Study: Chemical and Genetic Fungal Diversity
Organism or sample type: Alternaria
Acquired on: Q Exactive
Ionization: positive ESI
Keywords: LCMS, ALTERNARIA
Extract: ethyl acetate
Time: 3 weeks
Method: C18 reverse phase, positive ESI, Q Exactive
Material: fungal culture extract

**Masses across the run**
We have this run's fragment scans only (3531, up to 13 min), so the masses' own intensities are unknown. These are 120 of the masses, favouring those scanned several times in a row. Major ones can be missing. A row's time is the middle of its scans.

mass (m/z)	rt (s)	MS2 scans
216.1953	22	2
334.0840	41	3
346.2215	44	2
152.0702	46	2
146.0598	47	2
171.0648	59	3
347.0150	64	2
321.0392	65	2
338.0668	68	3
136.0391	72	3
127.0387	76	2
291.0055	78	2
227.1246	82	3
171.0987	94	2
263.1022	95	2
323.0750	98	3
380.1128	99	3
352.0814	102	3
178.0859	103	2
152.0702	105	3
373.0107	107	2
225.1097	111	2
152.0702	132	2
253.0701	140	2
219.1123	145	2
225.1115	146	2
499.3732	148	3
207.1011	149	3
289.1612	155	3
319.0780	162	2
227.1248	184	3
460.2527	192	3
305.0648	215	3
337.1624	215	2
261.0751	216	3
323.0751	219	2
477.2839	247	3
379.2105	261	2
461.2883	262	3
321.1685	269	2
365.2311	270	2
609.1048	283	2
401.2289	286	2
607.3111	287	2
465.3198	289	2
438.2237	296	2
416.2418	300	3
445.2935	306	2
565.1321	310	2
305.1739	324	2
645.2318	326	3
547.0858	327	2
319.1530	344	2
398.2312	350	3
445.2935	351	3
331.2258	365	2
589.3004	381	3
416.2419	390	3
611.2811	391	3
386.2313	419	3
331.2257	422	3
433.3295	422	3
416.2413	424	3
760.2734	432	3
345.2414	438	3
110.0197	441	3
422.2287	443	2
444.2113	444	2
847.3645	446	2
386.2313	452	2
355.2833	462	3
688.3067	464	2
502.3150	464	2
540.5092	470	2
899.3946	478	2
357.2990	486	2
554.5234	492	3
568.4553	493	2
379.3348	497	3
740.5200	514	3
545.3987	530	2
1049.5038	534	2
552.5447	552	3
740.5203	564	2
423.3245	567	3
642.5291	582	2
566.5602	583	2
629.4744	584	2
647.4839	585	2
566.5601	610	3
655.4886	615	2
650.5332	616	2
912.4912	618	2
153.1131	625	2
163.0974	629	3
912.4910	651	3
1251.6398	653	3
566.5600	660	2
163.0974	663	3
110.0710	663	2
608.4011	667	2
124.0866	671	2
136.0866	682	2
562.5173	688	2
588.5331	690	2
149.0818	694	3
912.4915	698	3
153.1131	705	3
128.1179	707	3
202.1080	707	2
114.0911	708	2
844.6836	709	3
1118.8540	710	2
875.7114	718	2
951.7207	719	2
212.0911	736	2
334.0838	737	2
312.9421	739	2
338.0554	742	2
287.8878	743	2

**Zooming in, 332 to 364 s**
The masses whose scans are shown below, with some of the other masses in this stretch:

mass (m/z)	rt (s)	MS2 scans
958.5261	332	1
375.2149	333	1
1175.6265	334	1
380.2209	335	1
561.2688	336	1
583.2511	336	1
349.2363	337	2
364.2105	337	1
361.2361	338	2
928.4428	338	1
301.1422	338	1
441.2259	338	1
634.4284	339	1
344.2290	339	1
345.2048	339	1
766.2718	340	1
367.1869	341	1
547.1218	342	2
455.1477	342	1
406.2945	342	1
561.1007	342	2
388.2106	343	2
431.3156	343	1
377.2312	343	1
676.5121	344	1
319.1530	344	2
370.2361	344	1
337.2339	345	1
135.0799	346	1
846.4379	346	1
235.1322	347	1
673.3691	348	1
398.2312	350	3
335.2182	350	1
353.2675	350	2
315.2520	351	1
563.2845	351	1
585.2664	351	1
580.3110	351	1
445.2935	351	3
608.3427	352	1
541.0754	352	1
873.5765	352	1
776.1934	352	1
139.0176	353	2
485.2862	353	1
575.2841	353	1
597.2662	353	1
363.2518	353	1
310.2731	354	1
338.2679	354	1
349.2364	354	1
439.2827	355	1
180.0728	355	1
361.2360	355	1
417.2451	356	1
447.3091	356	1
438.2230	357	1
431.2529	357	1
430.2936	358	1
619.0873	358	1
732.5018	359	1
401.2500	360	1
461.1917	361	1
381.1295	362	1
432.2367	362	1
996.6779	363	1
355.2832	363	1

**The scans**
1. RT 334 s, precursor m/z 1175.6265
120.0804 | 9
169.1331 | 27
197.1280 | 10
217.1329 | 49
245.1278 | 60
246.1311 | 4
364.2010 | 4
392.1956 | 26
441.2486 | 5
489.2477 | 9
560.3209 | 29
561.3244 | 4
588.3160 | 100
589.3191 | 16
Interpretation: Ion formula probably C66H83N10O10+. Likely class: Carboxylic acids and derivatives.
Annotated peaks:
- 392.1956 = C23H26N3O3+
- 364.2010 = C22H26N3O2+
- 245.1278 = C14H17N2O2+
- 217.1329 = C13H17N2O+
- 197.1280 = C10H17N2O2+
- 169.1331 = C9H17N2O+
- 120.0804 = C8H10N+

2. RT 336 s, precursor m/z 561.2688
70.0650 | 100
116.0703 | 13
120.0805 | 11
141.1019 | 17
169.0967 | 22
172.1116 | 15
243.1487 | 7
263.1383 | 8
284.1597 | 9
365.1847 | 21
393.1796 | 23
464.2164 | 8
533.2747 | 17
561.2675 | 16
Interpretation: Ion C31H37N4O6+, likely [M+H]+ of C31H36N4O6; structure open. Likely class: Peptidomimetics.
Ranked candidates for C31H36N4O6 [M+H]+:
- CC1NC(=O)C2CCCN2C(=O)C(Cc2ccccc2)NC(=O)C(Cc2ccccc2)OC(=O)C2CCCN2C1=O (in silico) 18%
- none of these 82%
Annotated peaks:
- 561.2675 = C31H37N4O6+ (precursor)
- 533.2747 = C30H37N4O5+
- 464.2164 = C26H30N3O5+
- 393.1796 = C23H25N2O4+
- 365.1847 = C22H25N2O3+
- 284.1597 = C13H22N3O4+
- 263.1383 = C14H19N2O3+
- 243.1487 = C15H19N2O+
- 172.1116 = C12H14N+
- 169.0967 = C8H13N2O2+
- 141.1019 = C7H13N2O+
- 120.0805 = C8H10N+
- 116.0703 = C5H10NO2+
- 70.0650 = C4H8N+

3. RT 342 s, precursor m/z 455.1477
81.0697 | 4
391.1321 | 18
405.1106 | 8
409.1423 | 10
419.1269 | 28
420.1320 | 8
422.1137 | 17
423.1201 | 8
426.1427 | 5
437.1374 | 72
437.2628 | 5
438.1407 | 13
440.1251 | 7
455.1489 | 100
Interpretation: Ion formula probably C28H23O6+.
Annotated peaks:
- 455.1489 = C28H23O6+ (precursor)
- 440.1251 = C27H20O6+•
- 437.1374 = C28H21O5+
- 423.1201 = C27H19O5+
- 422.1137 = C27H18O5+•
- 419.1269 = C28H19O4+
- 409.1423 = C27H21O4+
- 405.1106 = C27H17O4+
- 391.1321 = C27H19O3+
- 81.0697 = C6H9+

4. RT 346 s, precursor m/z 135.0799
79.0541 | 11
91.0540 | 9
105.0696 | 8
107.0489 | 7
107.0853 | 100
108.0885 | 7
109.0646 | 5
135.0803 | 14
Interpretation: Ion C9H11O+, likely [M+H]+ of C9H10O; structure open. Likely class: Benzene and substituted derivatives.
Ranked candidates for C9H10O [M+H]+:
- 3,4-Dimethylbenzaldehyde, Cc1ccc(C=O)cc1C 15%
- 2,4-Dimethylbenzaldehyde, Cc1ccc(C=O)c(C)c1 7%
- 3,5-Dimethylbenzaldehyde, Cc1cc(C)cc(C=O)c1 4%
- none of these 74%
Annotated peaks:
- 135.0803 = C9H11O+ (precursor)
- 109.0646 = C7H9O+
- 107.0853 = C8H11+
- 107.0489 = C7H7O+
- 105.0696 = C8H9+
- 91.0540 = C7H7+
- 79.0541 = C6H7+

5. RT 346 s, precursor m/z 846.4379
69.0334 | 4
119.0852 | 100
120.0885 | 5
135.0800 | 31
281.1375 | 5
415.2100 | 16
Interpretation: [2M+NH4]+ of C24H30O6; a weak lead is Dimethyldibenzylidene sorbitol, Cc1ccc(C2OC3COC(c4ccc(C)c(C)c4)OC3C(C(O)CO)O2)cc1C or something close to it. This ion alone may not settle the call.
Annotated peaks:
- 415.2100 = C24H31O6+
- 281.1375 = C15H21O5+
- 135.0800 = C9H11O+
- 119.0852 = C9H11+
- 69.0334 = C4H5O+

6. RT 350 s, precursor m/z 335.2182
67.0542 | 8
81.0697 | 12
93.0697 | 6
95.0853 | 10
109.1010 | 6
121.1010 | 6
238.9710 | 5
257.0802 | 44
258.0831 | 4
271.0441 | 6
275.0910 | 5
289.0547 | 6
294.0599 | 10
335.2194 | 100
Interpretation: Ion formula C18H32NaO4+; adduct and structure open. A better scan would help confirm this.

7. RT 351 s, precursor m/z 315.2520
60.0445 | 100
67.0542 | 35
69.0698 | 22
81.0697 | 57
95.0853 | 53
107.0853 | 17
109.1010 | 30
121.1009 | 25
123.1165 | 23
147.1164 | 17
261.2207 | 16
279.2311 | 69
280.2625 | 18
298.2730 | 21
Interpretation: Ion formula C18H35O4+; adduct and structure open.
Annotated peaks:
- 279.2311 = C18H31O2+
- 261.2207 = C18H29O+
- 147.1164 = C11H15+
- 123.1165 = C9H15+
- 121.1009 = C9H13+
- 109.1010 = C8H13+
- 107.0853 = C8H11+
- 95.0853 = C7H11+
- 81.0697 = C6H9+
- 69.0698 = C5H9+
- 67.0542 = C5H7+

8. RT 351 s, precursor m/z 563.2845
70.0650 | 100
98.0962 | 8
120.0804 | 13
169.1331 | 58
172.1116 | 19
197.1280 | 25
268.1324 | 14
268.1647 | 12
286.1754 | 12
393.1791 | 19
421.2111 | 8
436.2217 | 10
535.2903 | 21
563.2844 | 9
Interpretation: Ion C31H39N4O6+, likely [M+H]+ of C31H38N4O6; structure open. Likely class: Peptidomimetics.
Ranked candidates for C31H38N4O6 [M+H]+:
- CC1NC(=O)C(C(C)C)NC(=O)C2CCCN2C(=O)C(Cc2ccccc2)NC(=O)C(Cc2ccccc2)OC1=O (in silico) 19%
- none of these 81%
Annotated peaks:
- 563.2844 = C31H39N4O6+ (precursor)
- 535.2903 = C30H39N4O5+
- 436.2217 = C25H30N3O4+
- 421.2111 = C25H29N2O4+
- 393.1791 = C23H25N2O4+
- 286.1754 = C13H24N3O4+
- 268.1647 = C13H22N3O3+
- 268.1324 = C17H18NO2+
- 197.1280 = C10H17N2O2+
- 172.1116 = C12H14N+
- 169.1331 = C9H17N2O+
- 120.0804 = C8H10N+
- 98.0962 = C6H12N+
- 70.0650 = C4H8N+

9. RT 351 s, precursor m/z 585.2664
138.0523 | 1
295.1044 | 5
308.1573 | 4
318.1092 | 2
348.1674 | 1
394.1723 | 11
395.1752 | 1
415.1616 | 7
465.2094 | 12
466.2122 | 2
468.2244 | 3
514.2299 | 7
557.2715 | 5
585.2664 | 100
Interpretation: Comes out with scan 8, and the two masses fit one molecule, C31H38N4O6, as [M+H]+ there and [M+Na]+ here. So this ion is probably C31H38N4NaO6+.
Ranked candidates for C31H38N4O6 [M+Na]+:
- CC1NC(=O)C(C(C)C)NC(=O)C2CCCN2C(=O)C(Cc2ccccc2)NC(=O)C(Cc2ccccc2)OC1=O (in silico) 12%
- none of these 88%
Annotated peaks:
- 585.2664 = C31H38N4NaO6+ (precursor)
- 557.2715 = C30H38N4NaO5+
- 514.2299 = C28H33N3NaO5+
- 468.2244 = C27H31N3NaO3+
- 465.2094 = C23H30N4NaO5+
- 394.1723 = C20H25N3NaO4+
- 348.1674 = C19H23N3NaO2+
- 318.1092 = C18H17NNaO3+
- 308.1573 = C13H23N3NaO4+
- 295.1044 = C15H16N2NaO3+
- 138.0523 = C5H9NNaO2+

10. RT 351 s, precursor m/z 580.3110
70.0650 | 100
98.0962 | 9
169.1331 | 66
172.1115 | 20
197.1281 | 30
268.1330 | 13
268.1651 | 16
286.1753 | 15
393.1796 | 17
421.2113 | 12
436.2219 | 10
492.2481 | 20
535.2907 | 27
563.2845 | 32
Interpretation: Appears at about the same time as scan 8, and together they fit one molecule, C31H38N4O6, as [M+H]+ there and [M+NH4]+ here. So this ion is probably C31H42N5O6+.
Ranked candidates for C31H38N4O6 [M+NH4]+:
- CC1NC(=O)C(C(C)C)NC(=O)C2CCCN2C(=O)C(Cc2ccccc2)NC(=O)C(Cc2ccccc2)OC1=O (in silico) 18%
- none of these 82%
Annotated peaks:
- 563.2845 = C31H39N4O6+
- 535.2907 = C30H39N4O5+
- 492.2481 = C28H34N3O5+
- 436.2219 = C25H30N3O4+
- 421.2113 = C25H29N2O4+
- 393.1796 = C23H25N2O4+
- 286.1753 = C13H24N3O4+
- 268.1651 = C13H22N3O3+
- 268.1330 = C17H18NO2+
- 197.1281 = C10H17N2O2+
- 172.1115 = C12H14N+
- 169.1331 = C9H17N2O+
- 98.0962 = C6H12N+
- 70.0650 = C4H8N+

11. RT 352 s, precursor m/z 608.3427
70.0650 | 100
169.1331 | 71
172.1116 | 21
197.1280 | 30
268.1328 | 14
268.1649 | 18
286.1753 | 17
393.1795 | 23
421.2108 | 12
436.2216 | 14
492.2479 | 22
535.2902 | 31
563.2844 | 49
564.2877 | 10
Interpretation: Ion C33H46N5O6+, likely [M+NH4]+ of C33H42N4O6; structure open.
Ranked candidates for C33H42N4O6 [M+NH4]+:
- CC(C)C1NC(=O)C2CCCN2C(=O)C(Cc2ccccc2)NC(=O)C(Cc2ccccc2)OC(=O)C(C(C)C)NC1=O (in silico) 13%
- none of these 87%
Annotated peaks:
- 563.2844 = C31H39N4O6+
- 535.2902 = C30H39N4O5+
- 492.2479 = C28H34N3O5+
- 436.2216 = C25H30N3O4+
- 421.2108 = C25H29N2O4+
- 393.1795 = C23H25N2O4+
- 286.1753 = C13H24N3O4+
- 268.1649 = C13H22N3O3+
- 268.1328 = C17H18NO2+
- 197.1280 = C10H17N2O2+
- 172.1116 = C12H14N+
- 169.1331 = C9H17N2O+
- 70.0650 = C4H8N+

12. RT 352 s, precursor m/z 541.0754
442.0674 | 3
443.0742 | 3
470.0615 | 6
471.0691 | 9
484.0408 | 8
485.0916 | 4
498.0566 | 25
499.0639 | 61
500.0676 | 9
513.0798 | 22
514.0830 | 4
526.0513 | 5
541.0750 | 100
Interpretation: Ion C29H17O11+, likely [M+H]+ of C29H16O11; structure open.
Annotated peaks:
- 541.0750 = C29H17O11+ (precursor)
- 513.0798 = C28H17O10+
- 499.0639 = C27H15O10+
- 498.0566 = C27H14O10+•
- 471.0691 = C26H15O9+
- 443.0742 = C25H15O8+

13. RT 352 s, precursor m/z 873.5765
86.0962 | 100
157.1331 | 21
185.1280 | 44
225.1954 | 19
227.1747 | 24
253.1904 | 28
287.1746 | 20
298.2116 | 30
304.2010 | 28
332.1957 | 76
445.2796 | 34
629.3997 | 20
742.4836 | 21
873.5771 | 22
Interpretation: By mass alone: 157.1331 C8H17N2O+, 86.0962 C5H12N+. No formula scored well. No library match.

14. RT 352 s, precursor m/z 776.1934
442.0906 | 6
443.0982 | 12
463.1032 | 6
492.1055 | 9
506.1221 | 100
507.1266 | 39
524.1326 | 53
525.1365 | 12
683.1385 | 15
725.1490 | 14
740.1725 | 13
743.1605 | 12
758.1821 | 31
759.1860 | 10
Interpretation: Losses from the precursor: H2O to 758.1821, 2 H2O to 740.1725. No formula scored well. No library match.

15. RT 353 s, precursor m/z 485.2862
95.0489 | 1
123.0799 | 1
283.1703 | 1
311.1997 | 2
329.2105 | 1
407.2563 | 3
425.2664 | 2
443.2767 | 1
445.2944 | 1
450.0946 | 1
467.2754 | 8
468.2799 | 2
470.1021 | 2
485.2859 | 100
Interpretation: Ion C27H42NaO6+, likely [M+Na]+ of C27H42O6; structure open.
Annotated peaks:
- 485.2859 = C27H42NaO6+ (precursor)
- 467.2754 = C27H40NaO5+
- 445.2944 = C27H41O5+
- 443.2767 = C25H40NaO5+
- 407.2563 = C27H35O3+
- 329.2105 = C21H29O3+
- 311.1997 = C21H27O2+
- 123.0799 = C8H11O+
- 95.0489 = C6H7O+

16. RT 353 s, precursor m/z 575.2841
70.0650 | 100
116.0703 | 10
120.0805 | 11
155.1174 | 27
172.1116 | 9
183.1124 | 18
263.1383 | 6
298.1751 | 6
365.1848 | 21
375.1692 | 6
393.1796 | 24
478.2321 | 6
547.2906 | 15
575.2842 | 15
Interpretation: Ion C32H39N4O6+, likely [M+H]+ of C32H38N4O6; structure open. Likely class: Peptidomimetics.
Annotated peaks:
- 575.2842 = C32H39N4O6+ (precursor)
- 547.2906 = C31H39N4O5+
- 478.2321 = C27H32N3O5+
- 393.1796 = C23H25N2O4+
- 375.1692 = C23H23N2O3+
- 365.1848 = C22H25N2O3+
- 298.1751 = C14H24N3O4+
- 263.1383 = C14H19N2O3+
- 183.1124 = C9H15N2O2+
- 172.1116 = C12H14N+
- 155.1174 = C8H15N2O+
- 120.0805 = C8H10N+
- 116.0703 = C5H10NO2+
- 70.0650 = C4H8N+

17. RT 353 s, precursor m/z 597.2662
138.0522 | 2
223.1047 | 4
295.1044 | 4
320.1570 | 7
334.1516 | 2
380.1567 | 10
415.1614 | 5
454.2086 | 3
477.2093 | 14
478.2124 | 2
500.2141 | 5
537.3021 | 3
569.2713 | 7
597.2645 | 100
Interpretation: Comes out with scan 16, and together they fit one molecule, C32H38N4O6, as [M+H]+ there and [M+Na]+ here. The ion is then C32H38N4NaO6+.
Annotated peaks:
- 597.2645 = C32H38N4NaO6+ (precursor)
- 569.2713 = C31H38N4NaO5+
- 500.2141 = C27H31N3NaO5+
- 477.2093 = C24H30N4NaO5+
- 454.2086 = C26H29N3NaO3+
- 380.1567 = C19H23N3NaO4+
- 334.1516 = C18H21N3NaO2+
- 320.1570 = C14H23N3NaO4+
- 295.1044 = C15H16N2NaO3+
- 223.1047 = C9H16N2NaO3+
- 138.0522 = C5H9NNaO2+

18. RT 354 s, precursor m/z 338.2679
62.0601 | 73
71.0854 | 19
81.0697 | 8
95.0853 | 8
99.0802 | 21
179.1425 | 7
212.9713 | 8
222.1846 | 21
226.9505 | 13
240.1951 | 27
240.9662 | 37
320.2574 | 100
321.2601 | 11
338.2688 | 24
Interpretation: Likely the lipid NAE 18:3;O (C20H35NO3, [M+H]+).
Annotated peaks:
- 338.2688 = C20H36NO3+ (precursor)
- 320.2574 = C20H34NO2+
- 240.1951 = C14H26NO2+
- 222.1846 = C14H24NO+
- 179.1425 = C12H19O+
- 99.0802 = C6H11O+
- 95.0853 = C7H11+
- 81.0697 = C6H9+
- 71.0854 = C5H11+
- 62.0601 = C2H8NO+

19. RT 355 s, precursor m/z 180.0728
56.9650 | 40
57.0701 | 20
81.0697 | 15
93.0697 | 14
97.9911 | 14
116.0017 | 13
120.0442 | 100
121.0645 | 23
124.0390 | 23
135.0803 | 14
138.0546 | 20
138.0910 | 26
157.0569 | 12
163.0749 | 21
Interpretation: By mass alone: 57.0701 C4H9+. No formula scored well. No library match.

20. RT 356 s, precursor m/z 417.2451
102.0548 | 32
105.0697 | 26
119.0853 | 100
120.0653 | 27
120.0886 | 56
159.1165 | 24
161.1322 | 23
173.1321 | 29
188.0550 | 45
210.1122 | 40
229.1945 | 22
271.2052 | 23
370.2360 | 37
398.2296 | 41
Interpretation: Ion C24H34NO5+, likely [M+H]+ of C24H33NO5; structure open. The selected precursor is its M+1 isotope peak.

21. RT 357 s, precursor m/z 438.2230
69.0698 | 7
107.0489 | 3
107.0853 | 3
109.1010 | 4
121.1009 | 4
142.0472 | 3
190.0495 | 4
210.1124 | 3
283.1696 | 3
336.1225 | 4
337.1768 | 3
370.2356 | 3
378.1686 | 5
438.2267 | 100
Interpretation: By mass alone: 121.1009 C9H13+, 109.1010 C8H13+, 107.0853 C8H11+, 107.0489 C7H7O+, 69.0698 C5H9+. No formula scored well. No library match.

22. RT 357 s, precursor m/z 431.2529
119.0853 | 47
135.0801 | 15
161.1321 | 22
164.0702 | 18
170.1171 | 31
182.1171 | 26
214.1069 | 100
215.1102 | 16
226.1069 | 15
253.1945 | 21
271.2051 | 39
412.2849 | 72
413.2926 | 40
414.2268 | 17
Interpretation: Ion formula probably C24H35N2O5+.
Annotated peaks:
- 414.2268 = C24H32NO5+
- 271.2051 = C19H27O+
- 253.1945 = C19H25+
- 226.1069 = C11H16NO4+
- 214.1069 = C10H16NO4+
- 182.1171 = C10H16NO2+
- 170.1171 = C9H16NO2+
- 164.0702 = C9H10NO2+
- 161.1321 = C12H17+
- 135.0801 = C9H11O+
- 119.0853 = C9H11+

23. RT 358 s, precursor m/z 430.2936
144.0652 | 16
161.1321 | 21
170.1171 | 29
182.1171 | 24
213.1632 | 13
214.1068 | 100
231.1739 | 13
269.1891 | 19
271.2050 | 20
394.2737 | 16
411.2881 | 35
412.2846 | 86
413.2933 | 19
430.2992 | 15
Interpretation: Tentatively CCC(C)c1c(O)c(C(=O)C2C3C(C)CC(C)CC3C=CC2C2(C)OC2C)c(O)n1C (C26H39NO4, [M+H]+).
Ranked candidates for C26H39NO4 [M+H]+:
- CCC(C)c1c(O)c(C(=O)C2C3C(C)CC(C)CC3C=CC2C2(C)OC2C)c(O)n1C 55%
- C=C(C(C)O)C1C=CC2CC(C)CC(C)C2C1C(O)=C1C(=O)C(C(C)CC)N(C)C1=O 6%
- CC1=CC2CC(C)CC(C)C2C(C(=O)C2=C(O)C(C(C)C)N(C)C2=O)C1C1(C)OC1C 5%
- CC(C)CC1C(=O)C(=C(O)C2C3C(C)CC(C)CC3C=CC2C2(C)OC2C)C(=O)N1C 3%
- none of these 31%
Annotated peaks:
- 430.2992 = C26H40NO4+ (precursor)
- 412.2846 = C26H38NO3+
- 394.2737 = C26H36NO2+
- 271.2050 = C19H27O+
- 269.1891 = C19H25O+
- 231.1739 = C16H23O+
- 214.1068 = C10H16NO4+
- 213.1632 = C16H21+
- 182.1171 = C10H16NO2+
- 170.1171 = C9H16NO2+
- 161.1321 = C12H17+
- 144.0652 = C6H10NO3+

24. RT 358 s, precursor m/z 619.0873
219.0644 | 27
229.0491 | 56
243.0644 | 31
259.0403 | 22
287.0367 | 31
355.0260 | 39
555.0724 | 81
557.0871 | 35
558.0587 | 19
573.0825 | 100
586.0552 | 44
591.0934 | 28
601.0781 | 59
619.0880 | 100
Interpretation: Formula only (level 4): C20H24F2N2O16S, [M+H]+.
Annotated peaks:
- 619.0880 = C20H25F2N2O16S+ (precursor)
- 601.0781 = C20H23F2N2O15S+
- 591.0934 = C19H25F2N2O15S+
- 586.0552 = C19H20F2N2O15S+•
- 573.0825 = C19H23F2N2O14S+
- 558.0587 = C18H20F2N2O14S+•
- 557.0871 = C19H23F2N2O13S+
- 555.0724 = C19H21F2N2O13S+

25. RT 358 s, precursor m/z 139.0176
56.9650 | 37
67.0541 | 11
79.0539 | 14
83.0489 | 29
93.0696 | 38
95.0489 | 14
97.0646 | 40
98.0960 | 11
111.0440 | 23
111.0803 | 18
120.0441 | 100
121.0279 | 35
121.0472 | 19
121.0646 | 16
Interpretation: No formula scored well. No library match.

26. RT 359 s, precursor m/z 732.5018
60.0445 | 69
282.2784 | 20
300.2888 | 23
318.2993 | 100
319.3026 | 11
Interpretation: Formula candidates: C42H70NO9+ 0.67. Top candidate: [M+H]+ of C42H69NO9. Assuming C42H70NO9+: assigned product ions: 318.2993 C18H40NO3+, 300.2888 C18H38NO2+, 282.2784 C18H36NO+, 60.0445 C2H6NO+. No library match.

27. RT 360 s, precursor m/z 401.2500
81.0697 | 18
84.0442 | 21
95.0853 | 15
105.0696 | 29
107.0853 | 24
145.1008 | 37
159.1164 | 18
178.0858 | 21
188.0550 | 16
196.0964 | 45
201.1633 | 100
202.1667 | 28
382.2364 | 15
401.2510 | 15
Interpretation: Ion formula probably C24H34NO4+. The selected precursor is its M+1 isotope peak.

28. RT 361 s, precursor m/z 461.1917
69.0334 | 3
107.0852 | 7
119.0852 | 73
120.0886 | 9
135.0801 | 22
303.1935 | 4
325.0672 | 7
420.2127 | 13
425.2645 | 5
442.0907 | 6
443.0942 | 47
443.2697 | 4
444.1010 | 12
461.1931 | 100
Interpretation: Ion formula probably C26H30NaO6+. A better scan would help confirm this.
Annotated peaks:
- 461.1931 = C26H30NaO6+ (precursor)
- 325.0672 = C16H14NaO6+
- 135.0801 = C9H11O+
- 119.0852 = C9H11+
- 107.0852 = C8H11+
- 69.0334 = C4H5O+

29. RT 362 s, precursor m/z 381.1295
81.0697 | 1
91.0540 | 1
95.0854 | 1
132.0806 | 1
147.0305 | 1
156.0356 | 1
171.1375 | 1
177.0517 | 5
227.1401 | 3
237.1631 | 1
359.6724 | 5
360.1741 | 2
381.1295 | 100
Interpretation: Ion C20H22NaO6+, likely [M+Na]+ of C20H22O6; structure open.

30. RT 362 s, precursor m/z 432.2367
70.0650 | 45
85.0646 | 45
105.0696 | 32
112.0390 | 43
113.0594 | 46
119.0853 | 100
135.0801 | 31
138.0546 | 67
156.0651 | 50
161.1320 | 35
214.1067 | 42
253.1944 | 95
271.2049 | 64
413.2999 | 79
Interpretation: Ion formula probably C24H34NO6+.
Annotated peaks:
- 271.2049 = C19H27O+
- 253.1944 = C19H25+
- 214.1067 = C10H16NO4+
- 161.1320 = C12H17+
- 156.0651 = C7H10NO3+
- 138.0546 = C7H8NO2+
- 135.0801 = C9H11O+
- 119.0853 = C9H11+
- 113.0594 = C6H9O2+
- 112.0390 = C5H6NO2+
- 105.0696 = C8H9+
- 85.0646 = C5H9O+
- 70.0650 = C4H8N+

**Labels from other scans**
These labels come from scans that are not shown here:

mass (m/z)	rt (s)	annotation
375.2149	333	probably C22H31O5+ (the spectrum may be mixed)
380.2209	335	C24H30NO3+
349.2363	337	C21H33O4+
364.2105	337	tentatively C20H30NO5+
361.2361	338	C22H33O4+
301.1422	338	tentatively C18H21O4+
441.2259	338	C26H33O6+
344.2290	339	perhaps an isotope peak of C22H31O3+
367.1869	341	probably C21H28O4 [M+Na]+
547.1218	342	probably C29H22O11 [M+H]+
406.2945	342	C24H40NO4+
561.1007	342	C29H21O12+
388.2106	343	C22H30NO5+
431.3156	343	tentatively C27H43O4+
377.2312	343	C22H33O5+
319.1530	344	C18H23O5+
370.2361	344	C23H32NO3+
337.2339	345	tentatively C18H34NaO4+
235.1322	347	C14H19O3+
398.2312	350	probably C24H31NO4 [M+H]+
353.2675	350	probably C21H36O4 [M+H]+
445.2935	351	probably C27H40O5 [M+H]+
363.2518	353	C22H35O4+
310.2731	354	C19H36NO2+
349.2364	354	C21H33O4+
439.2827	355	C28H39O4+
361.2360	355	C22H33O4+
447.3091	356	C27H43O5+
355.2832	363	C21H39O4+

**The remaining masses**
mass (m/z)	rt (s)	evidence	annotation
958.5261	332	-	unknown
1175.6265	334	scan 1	tentatively C66H83N10O10+
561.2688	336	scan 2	probably C31H36N4O6 [M+H]+
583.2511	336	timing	probably [M+Na]+ of the molecule that gives 561.2688 (C31H36N4O6)
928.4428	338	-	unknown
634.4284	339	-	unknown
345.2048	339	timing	probably [M+H]+ of the molecule that gives 367.1869 (C21H28O4)
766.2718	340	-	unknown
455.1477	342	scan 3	tentatively C28H23O6+
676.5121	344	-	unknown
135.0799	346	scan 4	probably C9H10O [M+H]+
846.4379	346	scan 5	tentatively Dimethyldibenzylidene sorbitol or an isomer, C24H30O6 [2M+NH4]+
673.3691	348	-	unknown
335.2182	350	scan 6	probably C18H32NaO4+
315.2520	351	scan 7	C18H35O4+
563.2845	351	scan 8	probably C31H38N4O6 [M+H]+
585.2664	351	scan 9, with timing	probably [M+Na]+ of the molecule that gives 563.2845 (C31H38N4O6)
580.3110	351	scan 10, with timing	probably [M+NH4]+ of the molecule that gives 563.2845 (C31H38N4O6)
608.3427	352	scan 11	probably C33H42N4O6 [M+NH4]+
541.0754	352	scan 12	probably C29H16O11 [M+H]+
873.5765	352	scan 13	unknown
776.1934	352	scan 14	unknown
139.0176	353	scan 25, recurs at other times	unknown (perhaps background, or a peak's tail)
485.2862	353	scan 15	probably C27H42O6 [M+Na]+
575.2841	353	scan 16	probably C32H38N4O6 [M+H]+
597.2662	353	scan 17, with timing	probably [M+Na]+ of the molecule that gives 575.2841 (C32H38N4O6)
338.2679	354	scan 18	likely NAE 18:3;O, C20H35NO3 [M+H]+
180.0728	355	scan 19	unknown
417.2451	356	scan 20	perhaps an isotope peak of C24H34NO5+
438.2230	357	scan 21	unknown
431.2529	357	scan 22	tentatively C24H35N2O5+
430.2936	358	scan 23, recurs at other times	tentatively CCC(C)c1c(O)c(C(=O)C2C3C(C)CC(C)CC3C=CC2C2(C)OC2C)c(O)n1C, C26H39NO4 [M+H]+ (perhaps background, or a peak's tail)
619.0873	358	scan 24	probably C20H24F2N2O16S [M+H]+
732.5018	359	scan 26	unknown
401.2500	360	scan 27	perhaps an isotope peak of C24H34NO4+
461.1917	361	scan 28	tentatively C26H30NaO6+
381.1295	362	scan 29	probably C20H22O6 [M+Na]+
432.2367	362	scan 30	tentatively C24H34NO6+
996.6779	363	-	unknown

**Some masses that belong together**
- At 336 s, 2 masses probably come from one molecule, C31H36N4O6: 561.2688 [M+H]+ and 583.2511 [M+Na]+.
- At 341 s, 2 masses probably come from one molecule, C21H28O4: 367.1869 [M+Na]+ and 345.2048 [M+H]+.
- At 351 s, 3 masses probably come from one molecule, C31H38N4O6: 563.2845 [M+H]+, 585.2664 [M+Na]+ and 580.3110 [M+NH4]+.
- At 353 s, 2 masses probably come from one molecule, C32H38N4O6: 575.2841 [M+H]+ and 597.2662 [M+Na]+.